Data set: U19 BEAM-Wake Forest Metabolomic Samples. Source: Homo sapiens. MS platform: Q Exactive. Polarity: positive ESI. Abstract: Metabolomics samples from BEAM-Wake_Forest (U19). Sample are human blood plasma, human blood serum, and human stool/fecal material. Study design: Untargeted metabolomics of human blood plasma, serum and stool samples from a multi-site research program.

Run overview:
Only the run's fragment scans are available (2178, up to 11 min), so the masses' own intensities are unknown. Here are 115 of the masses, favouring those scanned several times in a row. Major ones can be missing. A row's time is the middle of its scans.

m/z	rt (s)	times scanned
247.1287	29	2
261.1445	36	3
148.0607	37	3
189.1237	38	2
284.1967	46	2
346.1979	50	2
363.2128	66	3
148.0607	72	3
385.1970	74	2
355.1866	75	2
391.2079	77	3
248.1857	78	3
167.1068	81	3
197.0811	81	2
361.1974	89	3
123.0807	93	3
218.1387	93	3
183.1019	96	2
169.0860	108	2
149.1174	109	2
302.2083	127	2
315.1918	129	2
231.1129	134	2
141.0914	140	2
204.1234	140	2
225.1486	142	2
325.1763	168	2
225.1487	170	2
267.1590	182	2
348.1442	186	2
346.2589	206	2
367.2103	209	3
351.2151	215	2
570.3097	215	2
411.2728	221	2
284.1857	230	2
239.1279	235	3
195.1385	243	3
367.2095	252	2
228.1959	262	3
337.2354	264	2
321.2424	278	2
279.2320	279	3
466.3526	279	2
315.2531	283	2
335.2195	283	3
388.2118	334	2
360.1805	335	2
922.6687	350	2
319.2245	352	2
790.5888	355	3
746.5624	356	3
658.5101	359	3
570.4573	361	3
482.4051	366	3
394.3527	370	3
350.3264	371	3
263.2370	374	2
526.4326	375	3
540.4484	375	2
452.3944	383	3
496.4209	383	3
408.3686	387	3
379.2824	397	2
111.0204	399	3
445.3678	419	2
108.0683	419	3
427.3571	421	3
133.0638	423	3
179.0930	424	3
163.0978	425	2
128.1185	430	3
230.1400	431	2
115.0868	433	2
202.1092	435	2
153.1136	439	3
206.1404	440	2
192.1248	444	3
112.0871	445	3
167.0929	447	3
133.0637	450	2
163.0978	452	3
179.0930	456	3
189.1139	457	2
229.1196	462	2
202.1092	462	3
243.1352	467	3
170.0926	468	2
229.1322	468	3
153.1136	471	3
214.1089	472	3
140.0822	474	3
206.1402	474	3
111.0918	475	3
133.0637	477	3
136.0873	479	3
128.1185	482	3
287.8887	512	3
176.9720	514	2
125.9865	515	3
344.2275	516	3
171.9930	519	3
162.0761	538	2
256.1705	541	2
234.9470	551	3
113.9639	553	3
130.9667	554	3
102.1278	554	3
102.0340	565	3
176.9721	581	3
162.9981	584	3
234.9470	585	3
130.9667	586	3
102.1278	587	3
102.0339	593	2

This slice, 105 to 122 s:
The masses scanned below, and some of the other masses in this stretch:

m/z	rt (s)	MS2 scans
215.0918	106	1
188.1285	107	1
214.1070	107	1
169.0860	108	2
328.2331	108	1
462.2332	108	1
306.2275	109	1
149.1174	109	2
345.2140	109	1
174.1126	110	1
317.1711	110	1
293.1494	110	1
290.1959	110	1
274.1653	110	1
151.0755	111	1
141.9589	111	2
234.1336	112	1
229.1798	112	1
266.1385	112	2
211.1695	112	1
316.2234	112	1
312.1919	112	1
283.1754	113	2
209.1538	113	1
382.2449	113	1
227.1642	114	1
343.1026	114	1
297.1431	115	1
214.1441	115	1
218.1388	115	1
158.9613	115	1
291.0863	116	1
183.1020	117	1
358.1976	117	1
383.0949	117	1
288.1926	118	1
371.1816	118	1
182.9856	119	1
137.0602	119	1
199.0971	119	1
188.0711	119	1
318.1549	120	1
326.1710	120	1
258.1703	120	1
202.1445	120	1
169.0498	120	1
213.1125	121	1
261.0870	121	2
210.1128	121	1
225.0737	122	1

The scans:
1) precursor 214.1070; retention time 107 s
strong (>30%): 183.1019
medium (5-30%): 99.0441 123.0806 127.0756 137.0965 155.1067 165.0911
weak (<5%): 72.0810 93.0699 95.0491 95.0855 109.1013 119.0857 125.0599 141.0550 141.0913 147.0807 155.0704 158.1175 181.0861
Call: Composition C10H16NO4+; not identified further.

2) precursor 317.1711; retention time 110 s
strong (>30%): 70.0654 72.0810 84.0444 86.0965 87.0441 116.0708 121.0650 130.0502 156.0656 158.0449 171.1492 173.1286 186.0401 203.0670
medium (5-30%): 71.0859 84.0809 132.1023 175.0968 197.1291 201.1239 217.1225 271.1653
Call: Ion C14H25N2O6+, likely [M+H]+ of C14H24N2O6; structure open. Likely class: Carboxylic acids and derivatives.
Fragment ions: 70.0654: C4H8N+ | 71.0859: C5H11+ | 72.0810: C4H10N+ | 84.0444: C4H6NO+ | 84.0809: C5H10N+ | 86.0965: C5H12N+ | 87.0441: C4H7O2+ | 116.0708: C5H10NO2+ | 121.0650: C8H9O+ | 130.0502: C5H8NO3+ | 132.1023: C6H14NO2+ | 156.0656: C7H10NO3+ | 158.0449: C6H8NO4+ | 171.1492: C9H19N2O+ | 173.1286: C8H17N2O2+ | 175.0968: C8H15O4+ | 186.0401: C7H8NO5+ | 197.1291: C10H17N2O2+ | 201.1239: C9H17N2O3+ | 203.0670: C7H11N2O5+ | 271.1653: C13H23N2O4+ (loss of CH2O2)

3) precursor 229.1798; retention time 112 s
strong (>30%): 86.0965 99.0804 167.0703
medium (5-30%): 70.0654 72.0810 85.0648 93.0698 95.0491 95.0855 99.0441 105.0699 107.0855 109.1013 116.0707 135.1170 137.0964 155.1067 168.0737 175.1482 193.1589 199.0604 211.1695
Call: Mass differences fit H2O to 211.1695. Fragments with one fitting formula: 155.1067 C9H15O2+, 109.1013 C8H13+, 99.0804 C6H11O+, 99.0441 C5H7O2+, 95.0855 C7H11+, 85.0648 C5H9O+.

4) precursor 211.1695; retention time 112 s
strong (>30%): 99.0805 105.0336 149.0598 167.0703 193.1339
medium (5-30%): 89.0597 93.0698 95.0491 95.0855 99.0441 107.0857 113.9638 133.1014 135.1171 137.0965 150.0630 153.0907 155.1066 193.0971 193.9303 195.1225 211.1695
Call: Ion formula probably C13H23O2+.

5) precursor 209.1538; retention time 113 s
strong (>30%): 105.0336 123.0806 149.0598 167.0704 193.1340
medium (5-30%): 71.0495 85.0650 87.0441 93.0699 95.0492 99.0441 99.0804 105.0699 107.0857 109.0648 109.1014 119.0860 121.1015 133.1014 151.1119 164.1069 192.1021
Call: Ion C13H21O2+, likely [M+H]+ of C13H20O2; structure open.
Fragment ions: 71.0495: C4H7O+ | 85.0650: C5H9O+ | 87.0441: C4H7O2+ | 93.0699: C7H9+ | 95.0492: C6H7O+ | 99.0441: C5H7O2+ | 99.0804: C6H11O+ | 105.0336: C7H5O+ | 105.0699: C8H9+ | 107.0857: C8H11+ | 109.0648: C7H9O+ | 109.1014: C8H13+ | 119.0860: C9H11+ (loss of C4H10O2) | 121.1015: C9H13+ (loss of C4H8O2) | 123.0806: C8H11O+ (loss of C5H10O) | 133.1014: C10H13+ (loss of C3H8O2) | 151.1119: C10H15O+ (loss of C3H6O)
Possible structures for C13H20O2 [M+H]+ (probability): CC(=O)C=CC12OC1(C)CCCC2(C)C (12%) | CC1=CC(=O)CC(C)(C)C1C=CC(C)O (6%) | something else (82%)

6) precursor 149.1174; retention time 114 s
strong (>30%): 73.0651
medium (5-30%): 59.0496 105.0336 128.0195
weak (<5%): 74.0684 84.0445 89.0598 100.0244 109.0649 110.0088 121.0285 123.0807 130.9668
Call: Ion C7H17O3+, likely [M+H]+ of C7H16O3; structure open. Likely class: Organooxygen compounds.
Fragment ions: 59.0496: C3H7O+ (loss of C4H10O2) | 73.0651: C4H9O+ (loss of C3H8O2)

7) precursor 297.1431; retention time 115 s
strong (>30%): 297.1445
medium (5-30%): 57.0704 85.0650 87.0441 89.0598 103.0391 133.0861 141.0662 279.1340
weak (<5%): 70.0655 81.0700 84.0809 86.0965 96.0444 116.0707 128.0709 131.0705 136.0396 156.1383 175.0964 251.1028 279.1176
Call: Composition C14H21N2O5+; not identified further.
Fragment ions: 57.0704: C4H9+ | 70.0655: C4H8N+ | 81.0700: C6H9+ | 84.0809: C5H10N+ | 85.0650: C5H9O+ | 86.0965: C5H12N+ | 87.0441: C4H7O2+ | 89.0598: C4H9O2+ | 96.0444: C5H6NO+ | 103.0391: C4H7O3+ | 116.0707: C5H10NO2+ | 128.0709: C6H10NO2+ | 131.0705: C6H11O3+ | 133.0861: C6H13O3+ | 136.0396: C7H6NO2+ | 141.0662: C6H9N2O2+ | 156.1383: C9H18NO+ | 175.0964: C8H15O4+ | 251.1028: C12H15N2O4+ (loss of C2H6O) | 279.1340: C14H19N2O4+ (loss of H2O) | 297.1445: C14H21N2O5+ precursor

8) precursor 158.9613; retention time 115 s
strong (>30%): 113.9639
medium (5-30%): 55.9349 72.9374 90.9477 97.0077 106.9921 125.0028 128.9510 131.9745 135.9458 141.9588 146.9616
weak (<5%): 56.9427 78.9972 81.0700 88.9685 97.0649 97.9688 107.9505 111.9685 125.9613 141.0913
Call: Reads as salt cluster ion.

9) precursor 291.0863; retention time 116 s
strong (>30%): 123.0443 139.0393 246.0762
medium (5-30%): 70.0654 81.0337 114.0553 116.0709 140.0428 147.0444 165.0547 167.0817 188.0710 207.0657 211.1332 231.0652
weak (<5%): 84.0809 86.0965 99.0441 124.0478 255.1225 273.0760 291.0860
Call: Tentatively epicatechin, Oc1cc(O)c2c(c1)OC(c1ccc(O)c(O)c1)C(O)C2 or a related isomer (C15H14O6, [M+H]+).
Fragment ions: 81.0337: C5H5O+ | 99.0441: C5H7O2+ | 123.0443: C7H7O2+ | 139.0393: C7H7O3+ | 147.0444: C9H7O2+ | 165.0547: C9H9O3+ | 207.0657: C11H11O4+ (loss of C4H4O2) | 231.0652: C13H11O4+ (loss of C2H4O2) | 273.0760: C15H13O5+ (loss of H2O) | 291.0860: C15H15O6+ precursor
Possible structures for C15H14O6 [M+H]+ (probability): epicatechin, Oc1cc(O)c2c(c1)OC(c1ccc(O)c(O)c1)C(O)C2 (35%) | Robinetinidol, Oc1ccc2c(c1)OC(c1cc(O)c(O)c(O)c1)C(O)C2 (4%) | 2-(2,3-dihydroxyphenyl)-3,4-dihydro-2H-chromene-3,5,7-triol, Oc1cc(O)c2c(c1)OC(c1cccc(O)c1O)C(O)C2 (3%) | something else (58%)

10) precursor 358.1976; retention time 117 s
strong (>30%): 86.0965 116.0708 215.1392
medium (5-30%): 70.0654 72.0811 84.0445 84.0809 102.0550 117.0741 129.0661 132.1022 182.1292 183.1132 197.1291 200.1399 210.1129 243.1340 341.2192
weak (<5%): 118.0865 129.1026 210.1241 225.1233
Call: Tentatively Glu-Ile-Pro, CCC(C)C(NC(=O)C(N)CCC(=O)O)C(=O)N1CCCC1C(=O)O or a related isomer (C16H27N3O6, [M+H]+).
Fragment ions: 70.0654: C4H8N+ | 72.0811: C4H10N+ | 84.0445: C4H6NO+ | 84.0809: C5H10N+ | 86.0965: C5H12N+ | 102.0550: C4H8NO2+ | 116.0708: C5H10NO2+ | 129.0661: C5H9N2O2+ | 129.1026: C6H13N2O+ | 132.1022: C6H14NO2+ | 182.1292: C9H16N3O+ | 183.1132: C9H15N2O2+ | 197.1291: C10H17N2O2+ | 200.1399: C9H18N3O2+ | 210.1129: C11H16NO3+ | 210.1241: C10H16N3O2+ | 215.1392: C10H19N2O3+ | 225.1233: C11H17N2O3+ | 243.1340: C11H19N2O4+
Possible structures for C16H27N3O6 [M+H]+ (probability): Glu-Ile-Pro, CCC(C)C(NC(=O)C(N)CCC(=O)O)C(=O)N1CCCC1C(=O)O (23%) | Glu-Leu-Pro, CC(C)CC(NC(=O)C(N)CCC(=O)O)C(=O)N1CCCC1C(=O)O (11%) | something else (66%)

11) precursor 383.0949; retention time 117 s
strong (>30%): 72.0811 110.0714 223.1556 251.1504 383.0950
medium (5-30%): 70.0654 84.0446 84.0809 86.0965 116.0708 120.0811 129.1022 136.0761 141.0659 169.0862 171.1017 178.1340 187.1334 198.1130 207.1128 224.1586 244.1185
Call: Fragments with one fitting formula: 171.1017 C9H15O3+, 169.0862 C9H13O3+, 141.0659 C6H9N2O2+, 136.0761 C8H10NO+, 129.1022 C6H13N2O+, 120.0811 C8H10N+, 116.0708 C5H10NO2+, 110.0714 C5H8N3+, 86.0965 C5H12N+, 84.0809 C5H10N+, 84.0446 C4H6NO+, 72.0811 C4H10N+, 70.0654 C4H8N+. Possible markers: 110.0714 (histidine immonium), 86.0965 (leucine or isoleucine immonium).

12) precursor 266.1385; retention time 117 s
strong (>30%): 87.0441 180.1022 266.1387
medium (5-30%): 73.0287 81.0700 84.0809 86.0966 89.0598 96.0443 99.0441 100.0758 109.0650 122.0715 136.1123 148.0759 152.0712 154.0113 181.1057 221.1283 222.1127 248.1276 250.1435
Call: Ion formula probably C14H20NO4+.
Fragment ions: 73.0287: C3H5O2+ | 81.0700: C6H9+ | 84.0809: C5H10N+ | 86.0966: C5H12N+ | 87.0441: C4H7O2+ | 96.0443: C5H6NO+ | 99.0441: C5H7O2+ | 100.0758: C5H10NO+ | 109.0650: C7H9O+ | 136.1123: C9H14N+ | 148.0759: C9H10NO+ | 152.0712: C8H10NO2+ | 180.1022: C10H14NO2+ (loss of C4H6O2) | 222.1127: C12H16NO3+ (loss of C2H4O) | 248.1276: C14H18NO3+ (loss of H2O) | 266.1387: C14H20NO4+ precursor

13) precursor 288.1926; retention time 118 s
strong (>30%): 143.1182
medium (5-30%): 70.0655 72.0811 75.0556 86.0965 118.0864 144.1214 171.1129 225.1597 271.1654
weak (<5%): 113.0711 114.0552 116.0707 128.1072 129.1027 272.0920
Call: Ion C13H26N3O4+, likely [M+H]+ of C13H25N3O4; structure open.
Fragment ions: 70.0655: C4H8N+ | 72.0811: C4H10N+ | 75.0556: C2H7N2O+ | 86.0965: C5H12N+ | 114.0552: C5H8NO2+ | 118.0864: C5H12NO2+ | 143.1182: C7H15N2O+ | 171.1129: C8H15N2O2+ | 225.1597: C12H21N2O2+ (loss of CH5NO2) | 271.1654: C13H23N2O4+ (loss of NH3)
Possible structures for C13H25N3O4 [M+H]+ (probability): Gly-Ile-Val, CCC(C)C(NC(=O)CN)C(=O)NC(C(=O)O)C(C)C (10%) | something else (90%)

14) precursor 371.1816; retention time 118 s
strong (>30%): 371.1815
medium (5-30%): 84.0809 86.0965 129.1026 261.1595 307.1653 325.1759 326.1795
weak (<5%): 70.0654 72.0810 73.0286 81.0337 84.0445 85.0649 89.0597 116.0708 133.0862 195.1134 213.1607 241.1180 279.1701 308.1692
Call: Ion formula probably C17H27N2O7+.
Fragment ions: 70.0654: C4H8N+ | 72.0810: C4H10N+ | 73.0286: C3H5O2+ | 81.0337: C5H5O+ | 84.0445: C4H6NO+ | 84.0809: C5H10N+ | 85.0649: C5H9O+ | 86.0965: C5H12N+ | 89.0597: C4H9O2+ | 116.0708: C5H10NO2+ | 129.1026: C6H13N2O+ | 133.0862: C6H13O3+ | 195.1134: C10H15N2O2+ | 213.1607: C11H21N2O2+ | 241.1180: C11H17N2O4+ | 261.1595: C15H21N2O2+ | 279.1701: C15H23N2O3+ (loss of C2H4O4) | 307.1653: C16H23N2O4+ (loss of CH2O2 + H2O) | 325.1759: C16H25N2O5+ (loss of CH2O2) | 371.1815: C17H27N2O7+ precursor

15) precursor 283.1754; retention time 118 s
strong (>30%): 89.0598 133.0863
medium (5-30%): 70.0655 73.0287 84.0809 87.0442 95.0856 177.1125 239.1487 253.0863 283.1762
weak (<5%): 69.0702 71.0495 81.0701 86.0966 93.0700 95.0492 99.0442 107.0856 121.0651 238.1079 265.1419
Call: Likely Hexaethylene glycol, OCCOCCOCCOCCOCCOCCO (C12H26O7, [M+H]+). Likely class: Organooxygen compounds.
Fragment ions: 73.0287: C3H5O2+ | 87.0442: C4H7O2+ | 89.0598: C4H9O2+ (*CCOCCO) | 95.0856: C7H11+ | 99.0442: C5H7O2+ | 133.0863: C6H13O3+ (*CCOCCOCCO) | 177.1125: C8H17O4+ (*CCOCCOCCOCCO) | 239.1487: C10H23O6+ (loss of C2H4O) | 283.1762: C12H27O7+ precursor
Possible structures for C12H26O7 [M+H]+ (probability): Hexaethylene glycol, OCCOCCOCCOCCOCCOCCO (86%) | something else (14%)

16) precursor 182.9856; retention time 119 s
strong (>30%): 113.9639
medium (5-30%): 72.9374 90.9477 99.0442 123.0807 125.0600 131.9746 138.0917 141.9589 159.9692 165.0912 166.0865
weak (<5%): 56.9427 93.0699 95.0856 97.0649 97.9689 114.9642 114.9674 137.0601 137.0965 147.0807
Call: Reads as iron adduct ion (FeC5H7N2O2+).

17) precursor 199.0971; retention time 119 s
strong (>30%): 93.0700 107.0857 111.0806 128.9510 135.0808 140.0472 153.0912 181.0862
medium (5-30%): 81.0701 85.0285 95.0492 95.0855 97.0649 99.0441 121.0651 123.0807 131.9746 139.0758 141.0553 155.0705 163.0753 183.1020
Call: Composition C10H15O4+; not identified further.
Fragment ions: 81.0701: C6H9+ | 85.0285: C4H5O2+ | 93.0700: C7H9+ | 95.0492: C6H7O+ | 95.0855: C7H11+ | 97.0649: C6H9O+ | 99.0441: C5H7O2+ | 107.0857: C8H11+ (loss of C2H4O4) | 111.0806: C7H11O+ (loss of C3H4O3) | 121.0651: C8H9O+ (loss of C2H6O3) | 123.0807: C8H11O+ (loss of C2H4O3) | 135.0808: C9H11O+ (loss of CH2O2 + H2O) | 139.0758: C8H11O2+ (loss of C2H4O2) | 140.0472: C7H8O3+• | 141.0553: C7H9O3+ (loss of C3H6O) | 153.0912: C9H13O2+ (loss of CH2O2) | 155.0705: C8H11O3+ (loss of C2H4O) | 163.0753: C10H11O2+ (loss of 2 H2O) | 181.0862: C10H13O3+ (loss of H2O)
Possible structures for C10H14O4 [M+H]+ (probability): 1-(2-methyl-5-oxooxolan-2-yl)pentane-1,4-dione, CC(=O)CCC(=O)C1(C)CCC(=O)O1 (14%) | something else (86%)

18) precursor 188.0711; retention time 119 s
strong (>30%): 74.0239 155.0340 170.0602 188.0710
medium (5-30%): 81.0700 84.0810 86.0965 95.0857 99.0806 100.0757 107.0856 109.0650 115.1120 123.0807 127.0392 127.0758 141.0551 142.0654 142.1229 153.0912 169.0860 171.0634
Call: Ion formula probably C11H10NO2+.

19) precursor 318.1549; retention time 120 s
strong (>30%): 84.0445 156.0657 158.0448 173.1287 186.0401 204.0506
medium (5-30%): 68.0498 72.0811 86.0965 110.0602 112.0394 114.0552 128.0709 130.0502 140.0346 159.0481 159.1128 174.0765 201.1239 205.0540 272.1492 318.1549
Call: Ion C14H24NO7+, likely [M+H]+ of C14H23NO7; structure open. Likely class: Carboxylic acids and derivatives.
Fragment ions: 68.0498: C4H6N+ | 72.0811: C4H10N+ | 84.0445: C4H6NO+ | 86.0965: C5H12N+ | 110.0602: C6H8NO+ | 112.0394: C5H6NO2+ | 114.0552: C5H8NO2+ | 128.0709: C6H10NO2+ | 130.0502: C5H8NO3+ | 140.0346: C6H6NO3+ | 156.0657: C7H10NO3+ | 158.0448: C6H8NO4+ | 174.0765: C7H12NO4+ | 186.0401: C7H8NO5+ | 204.0506: C7H10NO6+ | 272.1492: C13H22NO5+ (loss of CH2O2) | 318.1549: C14H24NO7+ precursor

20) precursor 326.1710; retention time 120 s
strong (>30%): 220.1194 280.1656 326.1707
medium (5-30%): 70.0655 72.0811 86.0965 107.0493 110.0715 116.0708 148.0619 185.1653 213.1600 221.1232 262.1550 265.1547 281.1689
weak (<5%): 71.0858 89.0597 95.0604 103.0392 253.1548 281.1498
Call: Ion C15H24N3O5+, likely [M+H]+ of C15H23N3O5; structure open.
Fragment ions: 70.0655: C4H8N+ | 72.0811: C4H10N+ | 86.0965: C5H12N+ | 107.0493: C7H7O+ | 110.0715: C5H8N3+ | 116.0708: C5H10NO2+ | 185.1653: C10H21N2O+ | 213.1600: C11H21N2O2+ | 262.1550: C14H20N3O2+ (loss of CH2O2 + H2O) | 265.1547: C14H21N2O3+ (loss of CH3NO2) | 280.1656: C14H22N3O3+ (loss of CH2O2) | 326.1707: C15H24N3O5+ precursor

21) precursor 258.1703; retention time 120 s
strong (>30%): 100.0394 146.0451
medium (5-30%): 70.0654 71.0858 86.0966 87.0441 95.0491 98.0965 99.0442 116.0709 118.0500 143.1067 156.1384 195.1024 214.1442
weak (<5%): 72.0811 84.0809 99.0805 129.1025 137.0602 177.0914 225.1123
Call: Ion formula probably C13H24NO4+.
Fragment ions: 70.0654: C4H8N+ | 71.0858: C5H11+ | 72.0811: C4H10N+ | 84.0809: C5H10N+ | 86.0966: C5H12N+ | 87.0441: C4H7O2+ | 95.0491: C6H7O+ | 98.0965: C6H12N+ | 99.0442: C5H7O2+ | 99.0805: C6H11O+ | 100.0394: C4H6NO2+ | 116.0709: C5H10NO2+ | 118.0500: C4H8NO3+ | 137.0602: C8H9O2+ | 143.1067: C8H15O2+ | 146.0451: C5H8NO4+ | 156.1384: C9H18NO+ | 177.0914: C11H13O2+ | 195.1024: C11H15O3+ | 214.1442: C11H20NO3+ (loss of C2H4O)

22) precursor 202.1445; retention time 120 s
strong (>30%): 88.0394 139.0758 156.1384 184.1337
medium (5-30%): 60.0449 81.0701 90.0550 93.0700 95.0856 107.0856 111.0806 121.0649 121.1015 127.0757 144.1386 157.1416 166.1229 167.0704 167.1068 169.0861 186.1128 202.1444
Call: Composition C10H20NO3+; not identified further.
Fragment ions: 60.0449: C2H6NO+ | 81.0701: C6H9+ | 88.0394: C3H6NO2+ | 90.0550: C3H8NO2+ | 93.0700: C7H9+ | 95.0856: C7H11+ | 107.0856: C8H11+ | 111.0806: C7H11O+ (loss of C3H9NO2) | 121.0649: C8H9O+ | 121.1015: C9H13+ | 127.0757: C7H11O2+ (loss of C3H9NO) | 139.0758: C8H11O2+ | 144.1386: C8H18NO+ (loss of C2H2O2) | 156.1384: C9H18NO+ (loss of CH2O2) | 166.1229: C10H16NO+ (loss of 2 H2O) | 167.1068: C10H15O2+ (loss of H2O + NH3) | 184.1337: C10H18NO2+ (loss of H2O) | 186.1128: C9H16NO3+ (loss of CH4) | 202.1444: C10H20NO3+ precursor

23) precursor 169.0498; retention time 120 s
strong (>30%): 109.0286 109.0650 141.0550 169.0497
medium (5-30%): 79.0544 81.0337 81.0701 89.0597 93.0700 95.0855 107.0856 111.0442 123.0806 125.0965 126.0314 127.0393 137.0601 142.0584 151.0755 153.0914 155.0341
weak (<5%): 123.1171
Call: Ion C8H9O4+, likely [M+H]+ of C8H8O4; structure open.
Fragment ions: 79.0544: C6H7+ (loss of C2H2O4) | 81.0337: C5H5O+ (loss of C3H4O3) | 81.0701: C6H9+ (loss of C2O4) | 109.0286: C6H5O2+ (loss of C2H4O2) | 111.0442: C6H7O2+ (loss of C2H2O2) | 126.0314: C6H6O3+• | 127.0393: C6H7O3+ (loss of C2H2O) | 141.0550: C7H9O3+ (loss of CO) | 155.0341: C7H7O4+ (loss of CH2) | 169.0497: C8H9O4+ precursor
Possible structures for C8H8O4 [M+H]+ (probability): 2,6-Dimethoxyquinone, COC1=CC(=O)C=C(OC)C1=O (18%) | 2,5-Dimethoxy-1,4-benzoquinone, COC1=CC(=O)C(OC)=CC1=O (14%) | 4,5-dimethoxycyclohexa-3,5-diene-1,2-dione, COC1=CC(=O)C(=O)C=C1OC (5%) | 3,5-dimethoxycyclohexa-3,5-diene-1,2-dione, COC1=CC(=O)C(=O)C(OC)=C1 (4%) | something else (59%)

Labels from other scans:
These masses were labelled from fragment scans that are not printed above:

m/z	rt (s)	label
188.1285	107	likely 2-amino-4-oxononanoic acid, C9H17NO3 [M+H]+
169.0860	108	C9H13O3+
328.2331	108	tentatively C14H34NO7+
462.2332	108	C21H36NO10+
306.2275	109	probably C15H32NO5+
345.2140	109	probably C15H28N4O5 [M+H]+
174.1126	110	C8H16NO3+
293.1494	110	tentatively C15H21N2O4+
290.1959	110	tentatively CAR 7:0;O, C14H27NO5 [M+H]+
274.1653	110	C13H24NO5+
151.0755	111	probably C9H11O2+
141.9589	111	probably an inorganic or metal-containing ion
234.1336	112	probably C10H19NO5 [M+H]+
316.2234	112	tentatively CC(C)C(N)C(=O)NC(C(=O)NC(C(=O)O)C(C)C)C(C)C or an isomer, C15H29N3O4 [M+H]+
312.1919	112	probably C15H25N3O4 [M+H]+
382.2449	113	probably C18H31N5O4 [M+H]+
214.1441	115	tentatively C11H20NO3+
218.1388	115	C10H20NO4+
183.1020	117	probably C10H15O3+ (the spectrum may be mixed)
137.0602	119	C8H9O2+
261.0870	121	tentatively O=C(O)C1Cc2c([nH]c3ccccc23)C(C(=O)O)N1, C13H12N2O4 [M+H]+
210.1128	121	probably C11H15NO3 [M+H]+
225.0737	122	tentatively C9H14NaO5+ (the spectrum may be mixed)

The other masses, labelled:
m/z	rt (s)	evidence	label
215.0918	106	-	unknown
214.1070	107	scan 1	probably C10H16NO4+
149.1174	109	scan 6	probably C7H16O3 [M+H]+
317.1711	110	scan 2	probably C14H24N2O6 [M+H]+
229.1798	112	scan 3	unknown
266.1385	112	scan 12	tentatively C14H20NO4+
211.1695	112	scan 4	tentatively C13H23O2+
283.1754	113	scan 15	likely Hexaethylene glycol, C12H26O7 [M+H]+, usually a lab contaminant
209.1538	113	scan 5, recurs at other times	probably C13H20O2 [M+H]+ (perhaps background, or a peak's tail)
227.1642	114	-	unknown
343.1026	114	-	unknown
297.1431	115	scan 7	C14H21N2O5+
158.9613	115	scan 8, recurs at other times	probably a salt cluster ion (perhaps background, or a peak's tail)
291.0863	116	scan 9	tentatively epicatechin or an isomer, C15H14O6 [M+H]+
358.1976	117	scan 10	tentatively Glu-Ile-Pro or an isomer, C16H27N3O6 [M+H]+
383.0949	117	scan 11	unknown
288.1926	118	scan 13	probably C13H25N3O4 [M+H]+
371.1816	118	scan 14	tentatively C17H27N2O7+
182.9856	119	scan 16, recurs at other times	probably an iron adduct ion (perhaps background, or a peak's tail)
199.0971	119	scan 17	C10H15O4+
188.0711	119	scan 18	tentatively C11H10NO2+
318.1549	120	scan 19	probably C14H23NO7 [M+H]+
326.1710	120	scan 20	probably C15H23N3O5 [M+H]+
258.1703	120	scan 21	tentatively C13H24NO4+
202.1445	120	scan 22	C10H20NO3+
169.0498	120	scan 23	probably C8H8O4 [M+H]+
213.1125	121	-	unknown